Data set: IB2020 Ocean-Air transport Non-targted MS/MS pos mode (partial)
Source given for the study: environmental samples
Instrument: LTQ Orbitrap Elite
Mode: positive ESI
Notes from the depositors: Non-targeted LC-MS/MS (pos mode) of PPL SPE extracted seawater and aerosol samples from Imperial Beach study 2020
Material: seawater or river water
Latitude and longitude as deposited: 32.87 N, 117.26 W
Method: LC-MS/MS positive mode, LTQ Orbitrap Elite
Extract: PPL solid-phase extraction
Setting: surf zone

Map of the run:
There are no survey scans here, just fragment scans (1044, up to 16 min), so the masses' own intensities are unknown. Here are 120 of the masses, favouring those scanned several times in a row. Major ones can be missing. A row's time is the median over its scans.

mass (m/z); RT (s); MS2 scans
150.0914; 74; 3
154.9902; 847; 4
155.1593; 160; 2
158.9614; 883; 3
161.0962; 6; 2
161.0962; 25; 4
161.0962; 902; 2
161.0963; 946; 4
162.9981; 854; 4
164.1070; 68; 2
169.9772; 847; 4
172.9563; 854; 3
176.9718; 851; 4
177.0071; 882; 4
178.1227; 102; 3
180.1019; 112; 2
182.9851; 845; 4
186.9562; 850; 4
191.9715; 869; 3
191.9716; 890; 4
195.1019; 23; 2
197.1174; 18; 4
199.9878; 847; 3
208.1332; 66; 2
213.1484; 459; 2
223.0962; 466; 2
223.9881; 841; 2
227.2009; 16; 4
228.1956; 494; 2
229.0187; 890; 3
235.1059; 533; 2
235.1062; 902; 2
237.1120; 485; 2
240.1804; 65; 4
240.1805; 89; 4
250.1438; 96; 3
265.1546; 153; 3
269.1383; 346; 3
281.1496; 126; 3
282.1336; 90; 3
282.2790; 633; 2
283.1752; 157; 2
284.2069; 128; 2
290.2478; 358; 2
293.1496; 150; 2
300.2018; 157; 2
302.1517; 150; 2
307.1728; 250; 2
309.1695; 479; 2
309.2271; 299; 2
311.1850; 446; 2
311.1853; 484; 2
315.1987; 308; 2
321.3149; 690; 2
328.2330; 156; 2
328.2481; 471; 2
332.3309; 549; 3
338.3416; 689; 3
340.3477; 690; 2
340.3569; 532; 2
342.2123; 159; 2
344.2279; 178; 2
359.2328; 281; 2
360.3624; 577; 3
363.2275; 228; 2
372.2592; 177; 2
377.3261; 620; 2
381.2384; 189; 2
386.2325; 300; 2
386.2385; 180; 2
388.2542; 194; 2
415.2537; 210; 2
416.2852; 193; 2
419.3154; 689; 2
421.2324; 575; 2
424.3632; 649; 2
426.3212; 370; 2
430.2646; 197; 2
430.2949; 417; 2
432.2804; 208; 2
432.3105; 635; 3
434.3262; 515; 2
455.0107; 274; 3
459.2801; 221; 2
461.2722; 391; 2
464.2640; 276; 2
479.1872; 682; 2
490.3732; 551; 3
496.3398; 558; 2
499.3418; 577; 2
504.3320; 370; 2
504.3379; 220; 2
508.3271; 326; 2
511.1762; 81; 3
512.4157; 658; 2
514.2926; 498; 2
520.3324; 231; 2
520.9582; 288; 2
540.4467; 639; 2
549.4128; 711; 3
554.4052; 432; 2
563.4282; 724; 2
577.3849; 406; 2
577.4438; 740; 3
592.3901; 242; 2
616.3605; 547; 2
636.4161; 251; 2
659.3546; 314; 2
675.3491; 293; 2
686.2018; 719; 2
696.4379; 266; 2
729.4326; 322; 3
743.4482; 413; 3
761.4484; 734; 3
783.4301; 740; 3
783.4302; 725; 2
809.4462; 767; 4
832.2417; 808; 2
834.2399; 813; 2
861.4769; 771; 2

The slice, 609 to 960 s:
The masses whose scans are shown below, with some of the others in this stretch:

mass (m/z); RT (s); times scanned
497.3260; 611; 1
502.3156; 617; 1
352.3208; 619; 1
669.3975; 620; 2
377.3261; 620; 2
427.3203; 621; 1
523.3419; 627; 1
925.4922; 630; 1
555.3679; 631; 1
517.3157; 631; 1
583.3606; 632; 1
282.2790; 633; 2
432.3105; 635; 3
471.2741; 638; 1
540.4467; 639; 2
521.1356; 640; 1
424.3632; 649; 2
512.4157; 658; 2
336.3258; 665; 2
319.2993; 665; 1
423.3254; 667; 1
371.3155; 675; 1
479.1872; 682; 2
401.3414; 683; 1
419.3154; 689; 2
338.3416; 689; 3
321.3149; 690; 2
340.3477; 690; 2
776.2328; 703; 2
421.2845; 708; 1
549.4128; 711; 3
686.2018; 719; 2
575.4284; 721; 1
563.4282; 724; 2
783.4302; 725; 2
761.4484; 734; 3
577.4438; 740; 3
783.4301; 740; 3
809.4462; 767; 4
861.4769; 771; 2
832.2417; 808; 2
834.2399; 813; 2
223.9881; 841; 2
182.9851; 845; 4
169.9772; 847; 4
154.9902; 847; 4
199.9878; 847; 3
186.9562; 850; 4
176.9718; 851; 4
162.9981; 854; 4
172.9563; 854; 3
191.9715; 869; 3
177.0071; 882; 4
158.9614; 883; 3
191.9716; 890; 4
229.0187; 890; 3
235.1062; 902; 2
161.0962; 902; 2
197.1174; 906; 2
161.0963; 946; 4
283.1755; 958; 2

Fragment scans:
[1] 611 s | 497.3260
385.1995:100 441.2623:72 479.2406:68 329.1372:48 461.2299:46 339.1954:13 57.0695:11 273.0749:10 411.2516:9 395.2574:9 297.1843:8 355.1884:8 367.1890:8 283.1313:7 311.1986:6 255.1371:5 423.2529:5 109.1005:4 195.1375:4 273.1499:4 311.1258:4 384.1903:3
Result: Best ion formula, uncertain: C31H45O5+.
Peak formulas, by exact mass: m/z 57.0695 C4H9+; m/z 109.1005 C8H13+; m/z 195.1375 C12H19O2+; m/z 255.1371 C17H19O2+; m/z 273.0749 C15H13O5+; m/z 283.1313 C18H19O3+; m/z 297.1843 C20H25O2+; m/z 311.1258 C19H19O4+; m/z 311.1986 C21H27O2+; m/z 329.1372 C19H21O5+; m/z 355.1884 C22H27O4+; m/z 367.1890 C23H27O4+; m/z 385.1995 C23H29O5+; m/z 395.2574 C26H35O3+; m/z 411.2516 C26H35O4+ (C5H10O lost); m/z 441.2623 C27H37O5+ (C4H8 lost)

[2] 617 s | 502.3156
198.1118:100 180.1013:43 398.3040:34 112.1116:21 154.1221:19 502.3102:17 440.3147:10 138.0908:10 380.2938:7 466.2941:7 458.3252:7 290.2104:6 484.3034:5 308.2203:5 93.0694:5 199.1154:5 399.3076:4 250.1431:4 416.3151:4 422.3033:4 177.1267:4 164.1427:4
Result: The ion is C29H44NO6+.
Peak formulas, by exact mass: m/z 93.0694 C7H9+; m/z 112.1116 C7H14N+; m/z 138.0908 C8H12NO+; m/z 154.1221 C9H16NO+; m/z 180.1013 C10H14NO2+; m/z 198.1118 C10H16NO3+; m/z 250.1431 C14H20NO3+; m/z 290.2104 C18H28NO2+; m/z 308.2203 C18H30NO3+; m/z 380.2938 C26H38NO+; m/z 398.3040 C26H40NO2+; m/z 416.3151 C26H42NO3+ (C3H2O3 lost); m/z 422.3033 C28H40NO2+ (CH4O4 lost); m/z 440.3147 C28H42NO3+ (CH2O3 lost); m/z 458.3252 C28H44NO4+ (CO2 lost); m/z 466.2941 C29H40NO4+ (2 H2O lost); m/z 484.3034 C29H42NO5+ (H2O lost); m/z 502.3102 precursor

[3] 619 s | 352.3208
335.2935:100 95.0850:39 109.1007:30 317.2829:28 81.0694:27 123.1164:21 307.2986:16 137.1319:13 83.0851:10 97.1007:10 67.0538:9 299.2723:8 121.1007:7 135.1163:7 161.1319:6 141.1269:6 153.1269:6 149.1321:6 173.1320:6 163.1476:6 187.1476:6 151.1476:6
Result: The ion is C22H42NO2+.
Peak formulas, by exact mass: m/z 67.0538 C5H7+; m/z 81.0694 C6H9+; m/z 83.0851 C6H11+; m/z 95.0850 C7H11+; m/z 97.1007 C7H13+; m/z 109.1007 C8H13+; m/z 121.1007 C9H13+; m/z 123.1164 C9H15+; m/z 135.1163 C10H15+; m/z 137.1319 C10H17+; m/z 141.1269 C9H17O+; m/z 149.1321 C11H17+; m/z 151.1476 C11H19+; m/z 153.1269 C10H17O+; m/z 161.1319 C12H17+; m/z 163.1476 C12H19+; m/z 173.1320 C13H17+; m/z 187.1476 C14H19+; m/z 299.2723 C22H35+ (2 H2O + NH3 lost); m/z 307.2986 C21H39O+ (CH3NO lost); m/z 317.2829 C22H37O+ (H2O + NH3 lost); m/z 335.2935 C22H39O2+ (NH3 lost)

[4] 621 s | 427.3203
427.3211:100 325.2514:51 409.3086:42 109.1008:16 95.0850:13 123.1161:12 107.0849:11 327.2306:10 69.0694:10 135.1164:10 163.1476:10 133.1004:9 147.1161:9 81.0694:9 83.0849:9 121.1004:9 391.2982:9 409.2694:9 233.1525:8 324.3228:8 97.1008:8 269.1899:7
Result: The ion is C28H43O3+.
Peak formulas, by exact mass: m/z 69.0694 C5H9+; m/z 81.0694 C6H9+; m/z 83.0849 C6H11+; m/z 95.0850 C7H11+; m/z 97.1008 C7H13+; m/z 107.0849 C8H11+; m/z 109.1008 C8H13+; m/z 121.1004 C9H13+; m/z 123.1161 C9H15+; m/z 133.1004 C10H13+; m/z 135.1164 C10H15+; m/z 147.1161 C11H15+; m/z 163.1476 C12H19+; m/z 233.1525 C15H21O2+; m/z 269.1899 C19H25O+; m/z 325.2514 C23H33O+; m/z 327.2306 C22H31O2+; m/z 391.2982 C28H39O+ (2 H2O lost); m/z 409.3086 C28H41O2+ (H2O lost); m/z 427.3211 precursor

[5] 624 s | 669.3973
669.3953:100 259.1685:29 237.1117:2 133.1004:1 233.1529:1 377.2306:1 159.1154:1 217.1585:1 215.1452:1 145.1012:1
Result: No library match. Tentative formulas, best first: C37H58NaO9+, score 0.24.

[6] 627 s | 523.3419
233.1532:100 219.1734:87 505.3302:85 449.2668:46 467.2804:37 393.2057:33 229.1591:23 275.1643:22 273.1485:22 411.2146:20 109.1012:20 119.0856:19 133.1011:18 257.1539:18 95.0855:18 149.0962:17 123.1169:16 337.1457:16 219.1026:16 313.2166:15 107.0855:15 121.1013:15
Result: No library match. Formula: undetermined. Precursor loses H2O to 505.3302. Low-mass fragments fit 133.1011 C10H13+, 119.0856 C9H11+, 109.1012 C8H13+, 107.0855 C8H11+, 95.0855 C7H11+.

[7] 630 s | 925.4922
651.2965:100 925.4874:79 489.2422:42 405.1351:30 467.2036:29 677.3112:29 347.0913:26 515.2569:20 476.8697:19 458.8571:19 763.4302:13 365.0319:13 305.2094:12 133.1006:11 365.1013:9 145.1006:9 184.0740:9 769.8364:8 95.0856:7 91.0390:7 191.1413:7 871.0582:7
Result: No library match. Formula: undetermined. Low-mass fragments fit 145.1006 C11H13+, 133.1006 C10H13+, 95.0856 C7H11+, 91.0390 C3H7O3+.

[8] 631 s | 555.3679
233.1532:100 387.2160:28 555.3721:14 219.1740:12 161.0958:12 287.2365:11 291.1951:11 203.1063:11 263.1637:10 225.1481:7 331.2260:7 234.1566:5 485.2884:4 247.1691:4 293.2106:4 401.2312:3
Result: The ion is C34H51O6+.
Peak formulas, by exact mass: m/z 161.0958 C11H13O+; m/z 203.1063 C13H15O2+; m/z 219.1740 C15H23O+; m/z 225.1481 C13H21O3+; m/z 233.1532 C15H21O2+; m/z 263.1637 C16H23O3+; m/z 287.2365 C20H31O+; m/z 291.1951 C18H27O3+; m/z 331.2260 C21H31O3+; m/z 387.2160 C23H31O5+; m/z 485.2884 C29H41O6+ (C5H10 lost); m/z 555.3721 precursor

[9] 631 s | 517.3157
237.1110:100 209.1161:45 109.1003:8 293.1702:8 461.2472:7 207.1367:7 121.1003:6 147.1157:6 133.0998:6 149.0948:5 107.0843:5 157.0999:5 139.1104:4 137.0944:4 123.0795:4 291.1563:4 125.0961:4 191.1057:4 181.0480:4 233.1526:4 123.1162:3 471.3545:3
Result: The ion is C30H45O7+.
Peak formulas, by exact mass: m/z 107.0843 C8H11+; m/z 109.1003 C8H13+; m/z 121.1003 C9H13+; m/z 123.0795 C8H11O+; m/z 125.0961 C8H13O+; m/z 133.0998 C10H13+; m/z 139.1104 C9H15O+; m/z 147.1157 C11H15+; m/z 149.0948 C10H13O+; m/z 157.0999 C12H13+; m/z 181.0480 C9H9O4+; m/z 191.1057 C12H15O2+; m/z 207.1367 C13H19O2+; m/z 209.1161 C12H17O3+; m/z 237.1110 C13H17O4+

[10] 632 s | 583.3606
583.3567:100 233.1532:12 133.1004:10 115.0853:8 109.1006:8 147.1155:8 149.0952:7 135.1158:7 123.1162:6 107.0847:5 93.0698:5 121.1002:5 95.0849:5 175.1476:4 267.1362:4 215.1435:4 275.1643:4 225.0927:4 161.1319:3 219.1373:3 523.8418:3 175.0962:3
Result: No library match. Formula: undetermined. Low-mass fragments fit 161.1319 C12H17+, 149.0952 C10H13O+, 135.1158 C10H15+, 133.1004 C10H13+, 123.1162 C9H15+, 121.1002 C9H13+, 109.1006 C8H13+, 107.0847 C8H11+, 95.0849 C7H11+, 93.0698 C7H9+.

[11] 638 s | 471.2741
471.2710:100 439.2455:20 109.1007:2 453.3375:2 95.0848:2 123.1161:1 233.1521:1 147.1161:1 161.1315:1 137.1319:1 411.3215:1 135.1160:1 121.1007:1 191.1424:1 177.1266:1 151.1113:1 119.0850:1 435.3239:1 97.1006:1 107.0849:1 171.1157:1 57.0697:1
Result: Best ion formula, uncertain: C28H39O6+.
Structure candidates for C28H38O6 [M+H]+, most likely first: methyl lucidenate F, COC(=O)CCC(C)C1CC(=O)C2(C)C3=C(C(=O)CC12C)C1(C)CCC(=O)C(C)(C)C1CC3=O: 0.21; methyl 20(21)-dehydrolucidenate A, C=C(CCC(=O)OC)C1CC(=O)C2(C)C3=C(C(=O)CC12C)C1(C)CCC(=O)C(C)(C)C1CC3O: 0.08; none of these: 0.71
Peak formulas, by exact mass: m/z 57.0697 C4H9+; m/z 95.0848 C7H11+; m/z 97.1006 C7H13+; m/z 107.0849 C8H11+; m/z 109.1007 C8H13+; m/z 119.0850 C9H11+; m/z 121.1007 C9H13+; m/z 123.1161 C9H15+; m/z 135.1160 C10H15+; m/z 137.1319 C10H17+; m/z 147.1161 C11H15+; m/z 151.1113 C10H15O+; m/z 161.1315 C12H17+; m/z 171.1157 C13H15+; m/z 177.1266 C12H17O+; m/z 191.1424 C13H19O+; m/z 233.1521 C15H21O2+; m/z 439.2455 C27H35O5+ (CH4O lost); m/z 471.2710 precursor

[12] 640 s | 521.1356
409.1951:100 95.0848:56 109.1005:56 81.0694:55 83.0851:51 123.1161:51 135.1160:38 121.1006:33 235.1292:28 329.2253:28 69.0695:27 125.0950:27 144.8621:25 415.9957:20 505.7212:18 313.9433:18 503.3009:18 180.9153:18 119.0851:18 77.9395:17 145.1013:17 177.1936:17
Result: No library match. Formula: undetermined. Low-mass fragments fit 135.1160 C10H15+, 123.1161 C9H15+, 121.1006 C9H13+, 119.0851 C9H11+, 109.1005 C8H13+, 95.0848 C7H11+, 83.0851 C6H11+, 81.0694 C6H9+, 69.0695 C5H9+.

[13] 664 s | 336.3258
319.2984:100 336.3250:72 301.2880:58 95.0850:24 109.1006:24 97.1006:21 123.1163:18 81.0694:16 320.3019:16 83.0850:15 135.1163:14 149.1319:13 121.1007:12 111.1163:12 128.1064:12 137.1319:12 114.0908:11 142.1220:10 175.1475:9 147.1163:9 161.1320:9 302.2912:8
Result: Tentatively the lipid FA 22:2 amide (C22H41NO, [M+H]+).
Peak formulas, by exact mass: m/z 81.0694 C6H9+; m/z 83.0850 C6H11+; m/z 95.0850 C7H11+; m/z 97.1006 C7H13+; m/z 109.1006 C8H13+; m/z 111.1163 C8H15+; m/z 114.0908 C6H12NO+; m/z 121.1007 C9H13+; m/z 123.1163 C9H15+; m/z 128.1064 C7H14NO+; m/z 135.1163 C10H15+; m/z 137.1319 C10H17+; m/z 142.1220 C8H16NO+; m/z 147.1163 C11H15+; m/z 149.1319 C11H17+; m/z 161.1320 C12H17+; m/z 175.1475 C13H19+; m/z 301.2880 C22H37+ (H2O + NH3 lost); m/z 319.2984 C22H39O+ (NH3 lost); m/z 336.3250 precursor

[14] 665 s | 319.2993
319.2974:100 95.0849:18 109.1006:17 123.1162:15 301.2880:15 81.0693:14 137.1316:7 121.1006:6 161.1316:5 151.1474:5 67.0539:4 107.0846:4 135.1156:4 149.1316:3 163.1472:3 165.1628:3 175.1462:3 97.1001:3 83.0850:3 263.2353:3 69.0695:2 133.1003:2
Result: Appears at about the same time as scan 13, and the two masses fit one molecule, C22H41NO, as [M+H]+ there and [M+H-NH3]+ here. So this ion is probably C22H39O+.
Peak formulas, by exact mass: m/z 67.0539 C5H7+; m/z 69.0695 C5H9+; m/z 81.0693 C6H9+; m/z 83.0850 C6H11+; m/z 95.0849 C7H11+; m/z 97.1001 C7H13+; m/z 107.0846 C8H11+; m/z 109.1006 C8H13+; m/z 121.1006 C9H13+; m/z 123.1162 C9H15+; m/z 133.1003 C10H13+; m/z 135.1156 C10H15+; m/z 137.1316 C10H17+; m/z 149.1316 C11H17+; m/z 151.1474 C11H19+; m/z 161.1316 C12H17+; m/z 163.1472 C12H19+; m/z 165.1628 C12H21+; m/z 263.2353 C18H31O+ (C4H8 lost); m/z 301.2880 C22H37+ (H2O lost); m/z 319.2974 precursor

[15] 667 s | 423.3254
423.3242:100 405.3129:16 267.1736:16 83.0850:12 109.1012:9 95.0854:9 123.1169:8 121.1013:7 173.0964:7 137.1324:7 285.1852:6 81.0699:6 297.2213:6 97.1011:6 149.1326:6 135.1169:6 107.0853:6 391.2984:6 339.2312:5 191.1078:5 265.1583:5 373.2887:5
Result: The ion is C29H43O2+. Class: Steroids and steroid derivatives.
Peak formulas, by exact mass: m/z 81.0699 C6H9+; m/z 83.0850 C6H11+; m/z 95.0854 C7H11+; m/z 97.1011 C7H13+; m/z 107.0853 C8H11+; m/z 109.1012 C8H13+; m/z 121.1013 C9H13+; m/z 123.1169 C9H15+; m/z 135.1169 C10H15+; m/z 137.1324 C10H17+; m/z 149.1326 C11H17+; m/z 173.0964 C12H13O+; m/z 265.1583 C19H21O+; m/z 267.1736 C19H23O+; m/z 339.2312 C23H31O2+ (C6H12 lost); m/z 373.2887 C28H37+; m/z 391.2984 C28H39O+ (CH4O lost); m/z 405.3129 C29H41O+ (H2O lost); m/z 423.3242 precursor

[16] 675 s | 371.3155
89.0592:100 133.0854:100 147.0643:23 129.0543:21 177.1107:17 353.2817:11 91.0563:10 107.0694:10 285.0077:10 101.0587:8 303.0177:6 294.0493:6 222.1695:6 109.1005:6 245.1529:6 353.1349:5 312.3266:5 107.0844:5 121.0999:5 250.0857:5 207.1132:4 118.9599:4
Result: Ion C22H43O4+, likely [M+H]+ of C22H42O4; structure open.
Peak formulas, by exact mass: m/z 101.0587 C5H9O2+; m/z 107.0694 C4H11O3+; m/z 107.0844 C8H11+; m/z 109.1005 C8H13+; m/z 121.0999 C9H13+; m/z 129.0543 C6H9O3+; m/z 147.0643 C6H11O4+

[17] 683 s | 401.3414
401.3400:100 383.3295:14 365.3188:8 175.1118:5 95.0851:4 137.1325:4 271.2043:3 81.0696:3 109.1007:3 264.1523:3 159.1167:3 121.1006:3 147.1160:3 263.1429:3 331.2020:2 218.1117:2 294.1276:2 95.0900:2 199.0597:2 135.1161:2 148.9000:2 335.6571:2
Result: Ion C27H45O2+, likely [M+H]+ of C27H44O2; structure open.
Structure candidates, most likely first: alfacalcidol, C=C1C(=CC=C2CCCC3(C)C2CCC3C(C)CCCC(C)C)CC(O)CC1O as [M+H]+: 0.25; 7-Oxocholesterol, CC(C)CCCC(C)C1CCC2C3C(=O)C=C4CC(O)CCC4(C)C3CCC12C as [M+H]+: 0.10; 7alpha,25-dihydroxycholesterol, CC(CCCC(C)(C)O)C1CCC2C3C(O)C=C4CC(O)CCC4(C)C3CCC12C as [M+H-H2O]+: 0.07; none of these: 0.58
Peak formulas, by exact mass: m/z 81.0696 C6H9+; m/z 95.0851 C7H11+; m/z 109.1007 C8H13+; m/z 121.1006 C9H13+; m/z 135.1161 C10H15+; m/z 137.1325 C10H17+; m/z 147.1160 C11H15+; m/z 159.1167 C12H15+; m/z 175.1118 C12H15O+; m/z 271.2043 C19H27O+; m/z 365.3188 C27H41+ (2 H2O lost); m/z 383.3295 C27H43O+ (H2O lost); m/z 401.3400 precursor

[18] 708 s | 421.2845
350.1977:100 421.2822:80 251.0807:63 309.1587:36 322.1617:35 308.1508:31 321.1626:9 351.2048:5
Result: Ion C27H37N2O2+, likely [M+H]+ of C27H36N2O2; structure open. Class: Anthracenes.
Structure candidates for C27H36N2O2 [M+H]+, most likely first: CCCCCCCCNc1ccc(NCCCCC)c2c1C(=O)c1ccccc1C2=O (in silico): 0.14; 1-(2-ethylhexylamino)-4-(pentylamino)anthracene-9,10-dione, CCCCCNc1ccc(NCC(CC)CCCC)c2c1C(=O)c1ccccc1C2=O: 0.06; CCCCC(CC)CNc1ccc(NCCC(C)C)c2c1C(=O)c1ccccc1C2=O: 0.04; none of these: 0.76
Peak formulas, by exact mass: m/z 251.0807 C15H11N2O2+; m/z 308.1508 C19H20N2O2+•; m/z 309.1587 C19H21N2O2+; m/z 350.1977 C22H26N2O2+•; m/z 351.2048 C22H27N2O2+ (C5H10 lost); m/z 421.2822 precursor

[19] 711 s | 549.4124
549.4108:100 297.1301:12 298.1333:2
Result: Best ion formula, uncertain: C31H58NaO6+. A better scan would help confirm this.
Peak formulas, by exact mass: m/z 297.1301 C13H22NaO6+; m/z 549.4108 precursor

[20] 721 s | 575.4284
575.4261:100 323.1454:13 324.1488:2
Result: Best ion formula, uncertain: C33H60NaO6+. This ion alone may not settle the call.
Peak formulas, by exact mass: m/z 323.1454 C15H24NaO6+; m/z 575.4261 precursor

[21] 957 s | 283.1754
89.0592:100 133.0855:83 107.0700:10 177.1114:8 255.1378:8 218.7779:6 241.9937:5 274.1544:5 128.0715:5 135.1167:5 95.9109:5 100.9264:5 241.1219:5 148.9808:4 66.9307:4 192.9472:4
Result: The ion is C12H27O7+. May be an in-source fragment.
Peak formulas, by exact mass: m/z 89.0592 C4H9O2+; m/z 107.0700 C4H11O3+; m/z 133.0855 C6H13O3+; m/z 135.1167 C10H15+; m/z 177.1114 C8H17O4+

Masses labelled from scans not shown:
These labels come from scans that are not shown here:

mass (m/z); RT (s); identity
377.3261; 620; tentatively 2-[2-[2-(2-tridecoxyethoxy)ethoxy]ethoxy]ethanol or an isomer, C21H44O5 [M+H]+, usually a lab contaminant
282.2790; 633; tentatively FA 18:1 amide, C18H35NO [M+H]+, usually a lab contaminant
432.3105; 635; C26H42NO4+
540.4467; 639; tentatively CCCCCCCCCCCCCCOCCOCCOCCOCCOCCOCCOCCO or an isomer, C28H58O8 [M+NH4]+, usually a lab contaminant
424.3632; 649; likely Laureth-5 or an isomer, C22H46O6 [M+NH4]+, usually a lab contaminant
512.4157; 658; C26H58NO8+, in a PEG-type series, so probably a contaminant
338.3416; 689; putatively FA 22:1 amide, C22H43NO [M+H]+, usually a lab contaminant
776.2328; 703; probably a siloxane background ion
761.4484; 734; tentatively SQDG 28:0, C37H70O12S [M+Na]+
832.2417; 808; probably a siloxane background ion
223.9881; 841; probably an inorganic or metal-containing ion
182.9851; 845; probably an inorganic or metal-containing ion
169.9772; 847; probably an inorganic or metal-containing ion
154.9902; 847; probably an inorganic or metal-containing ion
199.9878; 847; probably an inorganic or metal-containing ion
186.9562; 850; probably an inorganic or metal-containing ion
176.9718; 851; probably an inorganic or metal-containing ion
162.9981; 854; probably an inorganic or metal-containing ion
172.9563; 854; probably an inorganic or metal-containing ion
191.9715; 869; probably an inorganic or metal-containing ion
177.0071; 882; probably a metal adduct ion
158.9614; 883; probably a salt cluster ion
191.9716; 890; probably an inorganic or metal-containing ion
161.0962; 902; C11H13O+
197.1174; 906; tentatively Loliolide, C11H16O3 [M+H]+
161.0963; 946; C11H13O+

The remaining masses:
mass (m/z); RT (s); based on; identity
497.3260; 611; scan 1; tentatively C31H45O5+
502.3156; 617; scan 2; C29H44NO6+
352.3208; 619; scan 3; C22H42NO2+
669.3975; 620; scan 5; unknown
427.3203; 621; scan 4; C28H43O3+
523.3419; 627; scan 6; unknown
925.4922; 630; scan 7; unknown
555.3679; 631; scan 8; C34H51O6+
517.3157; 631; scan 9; C30H45O7+
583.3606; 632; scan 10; unknown
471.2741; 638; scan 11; tentatively C28H39O6+
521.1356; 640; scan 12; unknown
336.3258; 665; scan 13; tentatively FA 22:2 amide, C22H41NO [M+H]+, usually a lab contaminant
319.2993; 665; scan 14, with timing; probably [M+H-NH3]+ of the molecule that gives 336.3258 (tentatively FA 22:2 amide), usually a lab contaminant
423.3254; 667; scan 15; C29H43O2+
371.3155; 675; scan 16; probably C22H42O4 [M+H]+
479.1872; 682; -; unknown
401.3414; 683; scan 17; probably C27H44O2 [M+H]+
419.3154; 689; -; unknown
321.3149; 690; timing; probably [M+H-NH3]+ of the molecule that gives 338.3416 (putatively FA 22:1 amide), usually a lab contaminant
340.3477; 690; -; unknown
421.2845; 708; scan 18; probably C27H36N2O2 [M+H]+
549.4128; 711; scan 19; tentatively C31H58NaO6+
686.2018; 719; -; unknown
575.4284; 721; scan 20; tentatively C33H60NaO6+
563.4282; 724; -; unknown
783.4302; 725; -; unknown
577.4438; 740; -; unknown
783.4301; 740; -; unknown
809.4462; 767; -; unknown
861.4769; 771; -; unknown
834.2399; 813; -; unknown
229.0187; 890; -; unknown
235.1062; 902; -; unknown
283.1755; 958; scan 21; C12H27O7+

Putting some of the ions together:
- At 665 s, 2 masses probably come from one molecule, tentatively FA 22:2 amide (C22H41NO), usually a lab contaminant: 336.3258 [M+H]+ and 319.2993 [M+H-NH3]+.
- At 689 s, 2 masses probably come from one molecule, putatively FA 22:1 amide (C22H43NO), usually a lab contaminant: 338.3416 [M+H]+ and 321.3149 [M+H-NH3]+.